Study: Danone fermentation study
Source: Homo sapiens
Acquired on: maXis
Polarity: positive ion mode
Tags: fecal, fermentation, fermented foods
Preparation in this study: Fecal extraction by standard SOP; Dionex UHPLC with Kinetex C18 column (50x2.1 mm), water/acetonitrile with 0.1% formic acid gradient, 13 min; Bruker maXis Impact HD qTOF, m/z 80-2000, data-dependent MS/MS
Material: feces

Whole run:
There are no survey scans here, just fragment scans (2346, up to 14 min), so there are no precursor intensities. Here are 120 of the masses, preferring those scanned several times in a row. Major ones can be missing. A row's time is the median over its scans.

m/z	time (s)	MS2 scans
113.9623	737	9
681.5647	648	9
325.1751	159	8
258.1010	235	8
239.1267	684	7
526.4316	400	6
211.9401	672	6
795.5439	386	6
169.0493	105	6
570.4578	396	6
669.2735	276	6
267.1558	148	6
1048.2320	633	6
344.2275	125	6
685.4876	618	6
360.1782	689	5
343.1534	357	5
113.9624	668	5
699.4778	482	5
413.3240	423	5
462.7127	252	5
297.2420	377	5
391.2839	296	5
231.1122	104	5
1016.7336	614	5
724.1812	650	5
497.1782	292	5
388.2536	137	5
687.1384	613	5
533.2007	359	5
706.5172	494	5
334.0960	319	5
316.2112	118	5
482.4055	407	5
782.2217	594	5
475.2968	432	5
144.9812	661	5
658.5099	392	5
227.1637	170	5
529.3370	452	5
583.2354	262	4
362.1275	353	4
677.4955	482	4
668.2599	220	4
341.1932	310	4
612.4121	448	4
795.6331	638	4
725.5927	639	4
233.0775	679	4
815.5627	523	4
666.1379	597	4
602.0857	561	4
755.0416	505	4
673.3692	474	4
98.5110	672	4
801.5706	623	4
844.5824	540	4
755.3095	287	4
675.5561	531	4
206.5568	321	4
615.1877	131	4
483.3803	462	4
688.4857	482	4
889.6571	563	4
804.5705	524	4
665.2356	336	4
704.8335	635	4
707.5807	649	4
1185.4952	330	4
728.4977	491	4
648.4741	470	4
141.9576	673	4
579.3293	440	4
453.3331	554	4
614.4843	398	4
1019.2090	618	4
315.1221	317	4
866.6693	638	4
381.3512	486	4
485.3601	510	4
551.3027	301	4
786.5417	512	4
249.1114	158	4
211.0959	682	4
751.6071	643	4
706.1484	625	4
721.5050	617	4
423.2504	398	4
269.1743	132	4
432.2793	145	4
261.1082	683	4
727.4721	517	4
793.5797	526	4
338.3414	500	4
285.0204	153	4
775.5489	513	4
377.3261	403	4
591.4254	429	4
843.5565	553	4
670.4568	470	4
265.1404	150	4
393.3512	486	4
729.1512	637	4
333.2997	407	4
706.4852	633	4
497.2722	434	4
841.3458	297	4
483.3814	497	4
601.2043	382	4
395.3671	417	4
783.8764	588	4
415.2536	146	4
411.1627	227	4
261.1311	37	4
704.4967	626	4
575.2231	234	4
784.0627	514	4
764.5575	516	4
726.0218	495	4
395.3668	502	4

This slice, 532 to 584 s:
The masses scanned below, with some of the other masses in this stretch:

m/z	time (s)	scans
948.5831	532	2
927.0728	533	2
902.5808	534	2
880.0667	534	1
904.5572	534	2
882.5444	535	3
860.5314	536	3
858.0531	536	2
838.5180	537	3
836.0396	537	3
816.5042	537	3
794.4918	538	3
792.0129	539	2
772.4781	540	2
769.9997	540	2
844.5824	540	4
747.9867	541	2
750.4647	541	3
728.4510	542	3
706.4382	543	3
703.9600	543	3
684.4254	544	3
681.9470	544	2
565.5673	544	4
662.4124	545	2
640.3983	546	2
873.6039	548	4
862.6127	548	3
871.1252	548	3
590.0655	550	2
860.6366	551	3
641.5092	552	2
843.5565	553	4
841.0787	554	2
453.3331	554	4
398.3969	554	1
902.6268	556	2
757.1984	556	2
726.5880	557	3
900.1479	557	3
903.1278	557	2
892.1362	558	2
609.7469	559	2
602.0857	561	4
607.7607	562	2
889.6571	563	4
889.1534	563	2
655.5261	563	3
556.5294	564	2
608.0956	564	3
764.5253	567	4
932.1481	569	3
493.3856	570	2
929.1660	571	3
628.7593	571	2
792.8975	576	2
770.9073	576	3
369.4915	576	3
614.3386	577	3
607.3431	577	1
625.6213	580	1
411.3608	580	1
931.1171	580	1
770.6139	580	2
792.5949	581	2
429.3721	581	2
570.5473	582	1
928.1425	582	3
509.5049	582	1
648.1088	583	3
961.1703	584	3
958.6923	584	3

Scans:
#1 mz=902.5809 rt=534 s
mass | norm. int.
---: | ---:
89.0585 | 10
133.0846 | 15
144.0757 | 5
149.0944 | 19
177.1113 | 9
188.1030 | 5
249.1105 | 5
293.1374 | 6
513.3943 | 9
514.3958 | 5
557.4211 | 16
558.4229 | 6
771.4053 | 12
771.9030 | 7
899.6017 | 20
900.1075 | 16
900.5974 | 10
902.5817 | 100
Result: Small ions: 144.0757 C5H10N3O2+. Formula: undetermined. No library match.

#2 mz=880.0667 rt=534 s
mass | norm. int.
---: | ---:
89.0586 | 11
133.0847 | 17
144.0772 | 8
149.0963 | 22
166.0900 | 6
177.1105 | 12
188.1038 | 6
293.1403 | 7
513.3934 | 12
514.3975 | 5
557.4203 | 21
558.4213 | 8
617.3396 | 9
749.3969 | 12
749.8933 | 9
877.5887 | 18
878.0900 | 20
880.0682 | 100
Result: Small ions: 149.0963 C10H13O+. Formula: undetermined. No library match.

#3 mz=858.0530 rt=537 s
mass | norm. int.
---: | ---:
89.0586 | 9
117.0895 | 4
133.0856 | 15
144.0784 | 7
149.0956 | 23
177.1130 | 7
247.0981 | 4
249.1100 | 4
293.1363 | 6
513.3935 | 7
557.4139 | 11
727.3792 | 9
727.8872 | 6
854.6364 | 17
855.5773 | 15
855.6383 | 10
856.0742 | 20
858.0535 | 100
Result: Formula: undetermined. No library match.

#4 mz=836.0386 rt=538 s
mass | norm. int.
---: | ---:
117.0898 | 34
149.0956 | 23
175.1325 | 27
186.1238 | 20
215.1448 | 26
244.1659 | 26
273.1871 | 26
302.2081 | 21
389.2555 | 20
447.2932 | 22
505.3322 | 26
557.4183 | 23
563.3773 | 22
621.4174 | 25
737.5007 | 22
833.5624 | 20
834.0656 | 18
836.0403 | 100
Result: Formula: undetermined. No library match.

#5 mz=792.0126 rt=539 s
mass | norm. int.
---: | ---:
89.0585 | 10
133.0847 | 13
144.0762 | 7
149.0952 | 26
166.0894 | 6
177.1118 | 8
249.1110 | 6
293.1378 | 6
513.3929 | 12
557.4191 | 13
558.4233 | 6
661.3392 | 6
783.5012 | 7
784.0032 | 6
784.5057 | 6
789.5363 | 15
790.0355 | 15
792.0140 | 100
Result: Small ions: 144.0762 C5H10N3O2+. Formula: undetermined. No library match.

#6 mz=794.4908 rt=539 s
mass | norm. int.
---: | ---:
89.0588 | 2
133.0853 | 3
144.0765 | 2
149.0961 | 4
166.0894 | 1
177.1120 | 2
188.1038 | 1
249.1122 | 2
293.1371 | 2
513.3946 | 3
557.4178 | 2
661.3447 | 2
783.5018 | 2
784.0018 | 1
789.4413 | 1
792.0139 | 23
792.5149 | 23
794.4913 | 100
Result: Small ions: 149.0961 C10H13O+, 144.0765 C5H10N3O2+, 89.0588 C4H9O2+. Formula: undetermined. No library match.

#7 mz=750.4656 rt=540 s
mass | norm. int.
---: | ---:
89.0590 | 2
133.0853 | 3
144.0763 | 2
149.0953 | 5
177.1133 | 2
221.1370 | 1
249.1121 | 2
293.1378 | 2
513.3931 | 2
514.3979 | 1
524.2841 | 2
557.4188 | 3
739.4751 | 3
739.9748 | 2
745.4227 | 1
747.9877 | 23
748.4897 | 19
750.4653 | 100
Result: Small ions: 144.0763 C5H10N3O2+, 89.0590 C4H9O2+. Formula: undetermined. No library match.

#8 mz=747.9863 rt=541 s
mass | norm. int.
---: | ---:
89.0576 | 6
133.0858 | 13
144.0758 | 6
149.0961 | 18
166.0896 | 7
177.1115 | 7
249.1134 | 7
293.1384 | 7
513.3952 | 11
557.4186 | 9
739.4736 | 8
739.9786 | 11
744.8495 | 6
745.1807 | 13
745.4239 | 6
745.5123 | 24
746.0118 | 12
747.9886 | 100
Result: Small ions: 149.0961 C10H13O+, 144.0758 C5H10N3O2+, 133.0858 C6H13O3+. Possible markers: 133.0858 (polyethylene glycol unit). Formula: undetermined. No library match.

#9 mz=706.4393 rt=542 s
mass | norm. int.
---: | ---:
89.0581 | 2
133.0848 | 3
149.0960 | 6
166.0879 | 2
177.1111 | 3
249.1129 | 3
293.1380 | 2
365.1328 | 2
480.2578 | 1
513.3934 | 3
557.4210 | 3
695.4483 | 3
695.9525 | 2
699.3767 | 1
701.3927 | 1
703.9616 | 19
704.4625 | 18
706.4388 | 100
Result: Formula: undetermined. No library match.

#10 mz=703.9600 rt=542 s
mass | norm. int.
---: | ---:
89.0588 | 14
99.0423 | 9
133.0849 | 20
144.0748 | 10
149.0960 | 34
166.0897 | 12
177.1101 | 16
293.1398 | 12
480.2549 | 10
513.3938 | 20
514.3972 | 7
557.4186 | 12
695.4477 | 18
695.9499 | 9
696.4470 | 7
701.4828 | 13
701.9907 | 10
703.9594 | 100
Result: Small ions: 149.0960 C10H13O+, 89.0588 C4H9O2+. Possible markers: 89.0588 (polyethylene glycol unit). Formula: undetermined. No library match.

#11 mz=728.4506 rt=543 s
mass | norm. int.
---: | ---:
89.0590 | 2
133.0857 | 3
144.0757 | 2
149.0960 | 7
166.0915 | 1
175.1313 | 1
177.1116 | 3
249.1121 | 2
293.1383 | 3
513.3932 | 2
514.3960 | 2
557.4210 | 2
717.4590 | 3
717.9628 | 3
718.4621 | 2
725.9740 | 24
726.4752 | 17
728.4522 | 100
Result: Small ions: 149.0960 C10H13O+, 144.0757 C5H10N3O2+, 89.0590 C4H9O2+. Formula: undetermined. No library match.

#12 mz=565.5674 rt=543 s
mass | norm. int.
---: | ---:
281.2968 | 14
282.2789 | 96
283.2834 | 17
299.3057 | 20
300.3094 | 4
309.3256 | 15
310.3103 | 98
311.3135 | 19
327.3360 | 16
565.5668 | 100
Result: Likely N-[2-(hexadecanoylamino)ethyl]octadecanamide, CCCCCCCCCCCCCCCCCC(=O)NCCNC(=O)CCCCCCCCCCCCCCC or a close isomer (C36H72N2O2, [M+H]+). Likely class: Fatty Acyls.
Annotated peaks: 565.5668 = C36H73N2O2+ (precursor); 327.3360 = C20H43N2O+; 310.3103 = C20H40NO+; 309.3256 = C20H41N2+; 299.3057 = C18H39N2O+; 282.2789 = C18H36NO+

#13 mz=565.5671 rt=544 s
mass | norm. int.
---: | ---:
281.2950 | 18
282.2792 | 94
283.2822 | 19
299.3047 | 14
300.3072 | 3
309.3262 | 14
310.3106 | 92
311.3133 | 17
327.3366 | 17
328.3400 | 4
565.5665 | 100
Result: Likely N-[2-(hexadecanoylamino)ethyl]octadecanamide, CCCCCCCCCCCCCCCCCC(=O)NCCNC(=O)CCCCCCCCCCCCCCC or a close isomer (C36H72N2O2, [M+H]+). Likely class: Fatty Acyls.
Annotated peaks: 565.5665 = C36H73N2O2+ (precursor); 327.3366 = C20H43N2O+; 310.3106 = C20H40NO+; 309.3262 = C20H41N2+; 299.3047 = C18H39N2O+; 282.2792 = C18H36NO+; 281.2950 = C18H37N2+

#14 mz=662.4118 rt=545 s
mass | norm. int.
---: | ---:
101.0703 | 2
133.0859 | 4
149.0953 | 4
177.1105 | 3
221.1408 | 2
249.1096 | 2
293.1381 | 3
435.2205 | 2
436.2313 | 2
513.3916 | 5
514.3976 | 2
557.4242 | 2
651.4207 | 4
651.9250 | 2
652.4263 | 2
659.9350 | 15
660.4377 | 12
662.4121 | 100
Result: Small ions: 133.0859 C6H13O3+, 101.0703 C4H9N2O+. Possible markers: 133.0859 (polyethylene glycol unit). Formula: undetermined. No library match.

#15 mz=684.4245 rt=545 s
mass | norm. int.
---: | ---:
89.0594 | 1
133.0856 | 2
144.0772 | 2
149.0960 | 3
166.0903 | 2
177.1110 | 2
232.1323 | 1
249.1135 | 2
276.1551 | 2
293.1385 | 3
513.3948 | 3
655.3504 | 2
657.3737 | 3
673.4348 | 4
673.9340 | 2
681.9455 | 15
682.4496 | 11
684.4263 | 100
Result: Small ions: 149.0960 C10H13O+, 89.0594 C4H9O2+. Formula: undetermined. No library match.

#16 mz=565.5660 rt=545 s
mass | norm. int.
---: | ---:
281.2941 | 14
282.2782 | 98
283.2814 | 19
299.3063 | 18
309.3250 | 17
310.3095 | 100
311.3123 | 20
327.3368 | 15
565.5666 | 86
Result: Likely N-[2-(hexadecanoylamino)ethyl]octadecanamide, CCCCCCCCCCCCCCCCCC(=O)NCCNC(=O)CCCCCCCCCCCCCCC or a close isomer (C36H72N2O2, [M+H]+). Likely class: Fatty Acyls.
Annotated peaks: 565.5666 = C36H73N2O2+ (precursor); 327.3368 = C20H43N2O+; 310.3095 = C20H40NO+; 309.3250 = C20H41N2+; 299.3063 = C18H39N2O+; 282.2782 = C18H36NO+; 281.2941 = C18H37N2+

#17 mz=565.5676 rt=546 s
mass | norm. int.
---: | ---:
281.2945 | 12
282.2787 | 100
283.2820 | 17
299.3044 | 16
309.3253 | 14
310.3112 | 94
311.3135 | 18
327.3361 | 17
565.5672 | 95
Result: Likely N-[2-(hexadecanoylamino)ethyl]octadecanamide, CCCCCCCCCCCCCCCCCC(=O)NCCNC(=O)CCCCCCCCCCCCCCC or a close isomer (C36H72N2O2, [M+H]+). Likely class: Fatty Acyls.
Annotated peaks: 565.5672 = C36H73N2O2+ (precursor); 327.3361 = C20H43N2O+; 310.3112 = C20H40NO+; 309.3253 = C20H41N2+; 299.3044 = C18H39N2O+; 282.2787 = C18H36NO+; 281.2945 = C18H37N2+

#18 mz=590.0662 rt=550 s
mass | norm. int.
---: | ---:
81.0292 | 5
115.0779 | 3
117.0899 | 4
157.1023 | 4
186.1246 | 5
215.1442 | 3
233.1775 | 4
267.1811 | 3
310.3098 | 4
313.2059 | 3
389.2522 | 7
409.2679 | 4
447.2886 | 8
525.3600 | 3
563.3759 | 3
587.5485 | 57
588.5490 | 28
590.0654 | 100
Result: Reads as inorganic or metal-containing ion.

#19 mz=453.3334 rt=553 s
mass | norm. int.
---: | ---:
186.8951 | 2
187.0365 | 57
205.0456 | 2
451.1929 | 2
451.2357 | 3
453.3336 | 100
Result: Tentative composition C30H45O3+. A better scan would help confirm this.

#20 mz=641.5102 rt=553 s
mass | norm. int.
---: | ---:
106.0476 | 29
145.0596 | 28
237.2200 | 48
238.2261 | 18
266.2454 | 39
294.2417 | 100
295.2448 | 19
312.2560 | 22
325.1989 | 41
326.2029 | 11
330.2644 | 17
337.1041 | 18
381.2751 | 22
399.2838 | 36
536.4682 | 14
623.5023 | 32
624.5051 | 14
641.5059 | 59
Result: Ion C36H69N2O7+, likely [M+H]+ of C36H68N2O7; structure open. Likely class: Carboxylic acids and derivatives.
Structure candidates for C36H68N2O7 [M+H]+, most likely first: Topostin D (D640), CCCCCCCCCCCCCC(CC(=O)NCC(=O)NC(CO)C(=O)O)OC(=O)CCCCCCCCCCCC(C)C (14%); CC(C)CCCCCCCCCCCC(=O)OC(CCCCCCCCCCC(C)C)CC(=O)NCC(=O)NC(CO)C(=O)O (14%); NAGlySer 15:0/16:0, CCCCCCCCCCCCCCC(=O)OC(CCCCCCCC)CCCCCCC(=O)NCC(=O)NC(CO)C(=O)O (4%); other (68%)
Annotated peaks: 641.5059 = C36H69N2O7+ (precursor); 536.4682 = C33H62NO4+ (C3H7NO3 lost); 399.2838 = C21H39N2O5+; 381.2751 = C21H37N2O4+; 330.2644 = C18H36NO4+; 325.1989 = C18H29O5+; 312.2560 = C21H32N2+•; 294.2417 = C18H32NO2+; 237.2200 = C16H29O+; 145.0596 = C5H9N2O3+

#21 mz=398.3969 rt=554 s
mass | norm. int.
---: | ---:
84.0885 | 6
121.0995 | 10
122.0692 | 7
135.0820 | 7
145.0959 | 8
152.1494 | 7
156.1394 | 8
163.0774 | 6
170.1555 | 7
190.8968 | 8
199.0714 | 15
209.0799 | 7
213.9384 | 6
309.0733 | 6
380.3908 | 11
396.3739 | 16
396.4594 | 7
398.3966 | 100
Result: Tentative composition C25H52NO2+. A better scan would help confirm this.

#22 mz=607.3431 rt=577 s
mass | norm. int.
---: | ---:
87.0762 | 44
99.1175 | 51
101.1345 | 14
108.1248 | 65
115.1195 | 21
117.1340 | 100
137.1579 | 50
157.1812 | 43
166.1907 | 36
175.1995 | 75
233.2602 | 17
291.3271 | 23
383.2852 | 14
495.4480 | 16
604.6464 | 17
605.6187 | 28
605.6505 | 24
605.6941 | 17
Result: Small ions: 99.1175 C7H15+. Formula: undetermined. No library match.

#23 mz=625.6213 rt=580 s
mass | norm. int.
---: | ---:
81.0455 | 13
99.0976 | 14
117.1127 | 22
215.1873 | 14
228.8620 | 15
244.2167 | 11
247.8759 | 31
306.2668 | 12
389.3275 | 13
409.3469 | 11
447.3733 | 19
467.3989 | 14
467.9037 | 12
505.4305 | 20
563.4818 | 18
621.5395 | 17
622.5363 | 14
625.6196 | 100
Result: Small ions: 117.1127 C4H13N4+, 81.0455 C4H5N2+. Formula: undetermined. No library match.

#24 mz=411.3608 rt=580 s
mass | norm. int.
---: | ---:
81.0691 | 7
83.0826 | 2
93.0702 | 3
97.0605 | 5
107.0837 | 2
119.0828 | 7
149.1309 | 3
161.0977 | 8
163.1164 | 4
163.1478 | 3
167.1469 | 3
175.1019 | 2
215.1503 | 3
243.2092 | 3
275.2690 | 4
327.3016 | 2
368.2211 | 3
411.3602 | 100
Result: Tentative composition C29H47O+. A better scan would help confirm this.

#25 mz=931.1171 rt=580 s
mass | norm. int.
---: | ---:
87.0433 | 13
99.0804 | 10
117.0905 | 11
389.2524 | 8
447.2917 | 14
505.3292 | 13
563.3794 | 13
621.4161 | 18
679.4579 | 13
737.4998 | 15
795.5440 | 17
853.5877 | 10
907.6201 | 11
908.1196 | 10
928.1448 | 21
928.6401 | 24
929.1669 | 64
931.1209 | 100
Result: Small ions: 99.0804 C6H11O+, 87.0433 C4H7O2+. Formula: undetermined. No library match.

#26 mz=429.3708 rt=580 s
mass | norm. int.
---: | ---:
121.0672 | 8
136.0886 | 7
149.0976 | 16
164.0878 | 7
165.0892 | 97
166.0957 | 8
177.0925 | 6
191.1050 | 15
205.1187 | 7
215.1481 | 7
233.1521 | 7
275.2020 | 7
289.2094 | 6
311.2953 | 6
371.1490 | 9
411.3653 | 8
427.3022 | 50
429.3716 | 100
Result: Composition C29H49O2+; not identified further. A better scan would help confirm this.

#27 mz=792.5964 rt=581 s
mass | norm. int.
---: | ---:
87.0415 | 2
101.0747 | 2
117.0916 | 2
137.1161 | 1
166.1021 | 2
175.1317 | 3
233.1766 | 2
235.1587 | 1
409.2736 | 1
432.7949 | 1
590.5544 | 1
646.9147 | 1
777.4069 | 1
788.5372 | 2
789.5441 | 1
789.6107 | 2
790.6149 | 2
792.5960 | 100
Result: Tentative composition C44H83NNaO9+. Another ion of the same compound would help confirm this.

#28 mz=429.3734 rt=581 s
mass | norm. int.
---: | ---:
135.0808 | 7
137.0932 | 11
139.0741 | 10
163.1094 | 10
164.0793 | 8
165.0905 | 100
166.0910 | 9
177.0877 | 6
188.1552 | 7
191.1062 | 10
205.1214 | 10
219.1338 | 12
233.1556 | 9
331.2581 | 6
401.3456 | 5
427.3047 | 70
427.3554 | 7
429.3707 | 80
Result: Composition C29H49O2+; not identified further. A better scan would help confirm this.
Annotated peaks: 429.3707 = C29H49O2+ (precursor); 205.1214 = C13H17O2+; 191.1062 = C12H15O2+; 165.0905 = C10H13O2+; 135.0808 = C9H11O+

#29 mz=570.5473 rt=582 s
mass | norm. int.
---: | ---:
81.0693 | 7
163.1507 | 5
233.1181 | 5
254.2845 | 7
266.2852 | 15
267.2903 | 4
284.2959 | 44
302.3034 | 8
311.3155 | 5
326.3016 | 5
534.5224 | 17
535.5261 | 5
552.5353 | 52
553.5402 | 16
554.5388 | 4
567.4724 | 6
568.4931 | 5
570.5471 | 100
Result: Lipid Cer 35:0;O3 (C35H71NO4, [M+H]+); chains and positions are not fixed.
Annotated peaks: 570.5471 = C35H72NO4+ (precursor); 552.5353 = C35H70NO3+ (H2O lost); 534.5224 = C35H68NO2+ (2 H2O lost); 302.3034 = C18H40NO2+; 284.2959 = C18H38NO+; 266.2852 = C18H36N+; 254.2845 = C17H36N+; 81.0693 = C6H9+

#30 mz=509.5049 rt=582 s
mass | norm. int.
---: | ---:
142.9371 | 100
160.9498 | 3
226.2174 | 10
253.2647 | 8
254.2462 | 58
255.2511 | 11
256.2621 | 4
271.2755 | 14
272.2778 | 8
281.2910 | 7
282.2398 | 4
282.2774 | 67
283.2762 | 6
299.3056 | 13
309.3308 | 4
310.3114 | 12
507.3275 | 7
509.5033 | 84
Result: Composition C32H65N2O2+; not identified further.
Annotated peaks: 509.5033 = C32H65N2O2+ (precursor); 310.3114 = C20H40NO+ (C12H25NO lost); 299.3056 = C18H39N2O+; 282.2774 = C18H36NO+; 271.2755 = C16H35N2O+; 256.2621 = C16H34NO+; 254.2462 = C16H32NO+; 253.2647 = C16H33N2+; 226.2174 = C14H28NO+

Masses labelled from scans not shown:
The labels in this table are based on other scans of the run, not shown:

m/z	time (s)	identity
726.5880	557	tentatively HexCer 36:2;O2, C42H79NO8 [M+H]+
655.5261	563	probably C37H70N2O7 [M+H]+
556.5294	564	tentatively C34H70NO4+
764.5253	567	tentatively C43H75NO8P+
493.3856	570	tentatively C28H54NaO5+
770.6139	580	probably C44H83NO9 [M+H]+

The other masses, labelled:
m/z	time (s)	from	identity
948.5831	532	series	probably a PEG-type polymer or detergent, one of a series 44.026 Da apart in neutral mass
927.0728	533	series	probably a PEG-type polymer or detergent, one of a series 44.026 Da apart in neutral mass
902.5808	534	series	probably a PEG-type polymer or detergent, one of a series 44.026 Da apart in neutral mass
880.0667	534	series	probably a PEG-type polymer or detergent, one of a series 44.026 Da apart in neutral mass
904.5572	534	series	probably a PEG-type polymer or detergent, one of a series 44.026 Da apart in neutral mass
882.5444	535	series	probably a PEG-type polymer or detergent, one of a series 44.026 Da apart in neutral mass
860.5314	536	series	probably a PEG-type polymer or detergent, one of a series 44.026 Da apart in neutral mass
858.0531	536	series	probably a PEG-type polymer or detergent, one of a series 44.026 Da apart in neutral mass
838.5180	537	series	probably a PEG-type polymer or detergent, one of a series 44.026 Da apart in neutral mass
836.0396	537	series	probably a PEG-type polymer or detergent, one of a series 44.026 Da apart in neutral mass
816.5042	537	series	probably a PEG-type polymer or detergent, one of a series 44.026 Da apart in neutral mass
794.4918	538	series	probably a PEG-type polymer or detergent, one of a series 44.026 Da apart in neutral mass
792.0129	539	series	probably a PEG-type polymer or detergent, one of a series 44.026 Da apart in neutral mass
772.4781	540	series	probably a PEG-type polymer or detergent, one of a series 44.026 Da apart in neutral mass
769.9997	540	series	probably a PEG-type polymer or detergent, one of a series 44.026 Da apart in neutral mass
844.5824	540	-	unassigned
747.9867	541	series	probably a PEG-type polymer or detergent, one of a series 44.026 Da apart in neutral mass
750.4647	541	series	probably a PEG-type polymer or detergent, one of a series 44.026 Da apart in neutral mass
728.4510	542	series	probably a PEG-type polymer or detergent, one of a series 44.026 Da apart in neutral mass
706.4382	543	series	probably a PEG-type polymer or detergent, one of a series 44.026 Da apart in neutral mass
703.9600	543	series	probably a PEG-type polymer or detergent, one of a series 44.026 Da apart in neutral mass
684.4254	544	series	probably a PEG-type polymer or detergent, one of a series 44.026 Da apart in neutral mass
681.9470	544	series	probably a PEG-type polymer or detergent, one of a series 44.026 Da apart in neutral mass
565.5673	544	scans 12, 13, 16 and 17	likely N-[2-(hexadecanoylamino)ethyl]octadecanamide or an isomer, C36H72N2O2 [M+H]+, usually a lab contaminant
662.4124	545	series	probably a PEG-type polymer or detergent, one of a series 44.026 Da apart in neutral mass
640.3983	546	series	probably a PEG-type polymer or detergent, one of a series 44.026 Da apart in neutral mass
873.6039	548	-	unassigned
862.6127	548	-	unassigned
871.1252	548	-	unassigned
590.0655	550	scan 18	probably an inorganic or metal-containing ion
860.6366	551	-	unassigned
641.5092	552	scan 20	probably C36H68N2O7 [M+H]+
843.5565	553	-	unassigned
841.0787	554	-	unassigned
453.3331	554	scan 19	tentatively C30H45O3+
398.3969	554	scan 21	tentatively C25H52NO2+
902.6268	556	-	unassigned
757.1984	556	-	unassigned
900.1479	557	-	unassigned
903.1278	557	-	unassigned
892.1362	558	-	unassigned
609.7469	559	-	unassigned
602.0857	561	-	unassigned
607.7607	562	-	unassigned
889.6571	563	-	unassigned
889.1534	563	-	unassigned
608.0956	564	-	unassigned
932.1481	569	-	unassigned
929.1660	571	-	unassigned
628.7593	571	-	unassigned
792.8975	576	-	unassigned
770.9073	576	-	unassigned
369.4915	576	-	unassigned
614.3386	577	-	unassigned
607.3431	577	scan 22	unassigned
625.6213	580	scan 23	unassigned
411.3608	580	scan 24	tentatively C29H47O+
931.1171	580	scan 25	unassigned
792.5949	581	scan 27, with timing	probably [M+Na]+ of the molecule that gives 770.6139 (C44H83NO9)
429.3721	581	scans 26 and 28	probably C29H49O2+
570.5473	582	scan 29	Cer 35:0;O3, C35H71NO4 [M+H]+
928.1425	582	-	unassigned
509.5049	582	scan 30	C32H65N2O2+
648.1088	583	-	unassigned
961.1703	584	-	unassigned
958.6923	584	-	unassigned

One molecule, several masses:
- At 580 s, 2 masses probably come from one molecule, C44H83NO9: 770.6139 [M+H]+ and 792.5949 [M+Na]+.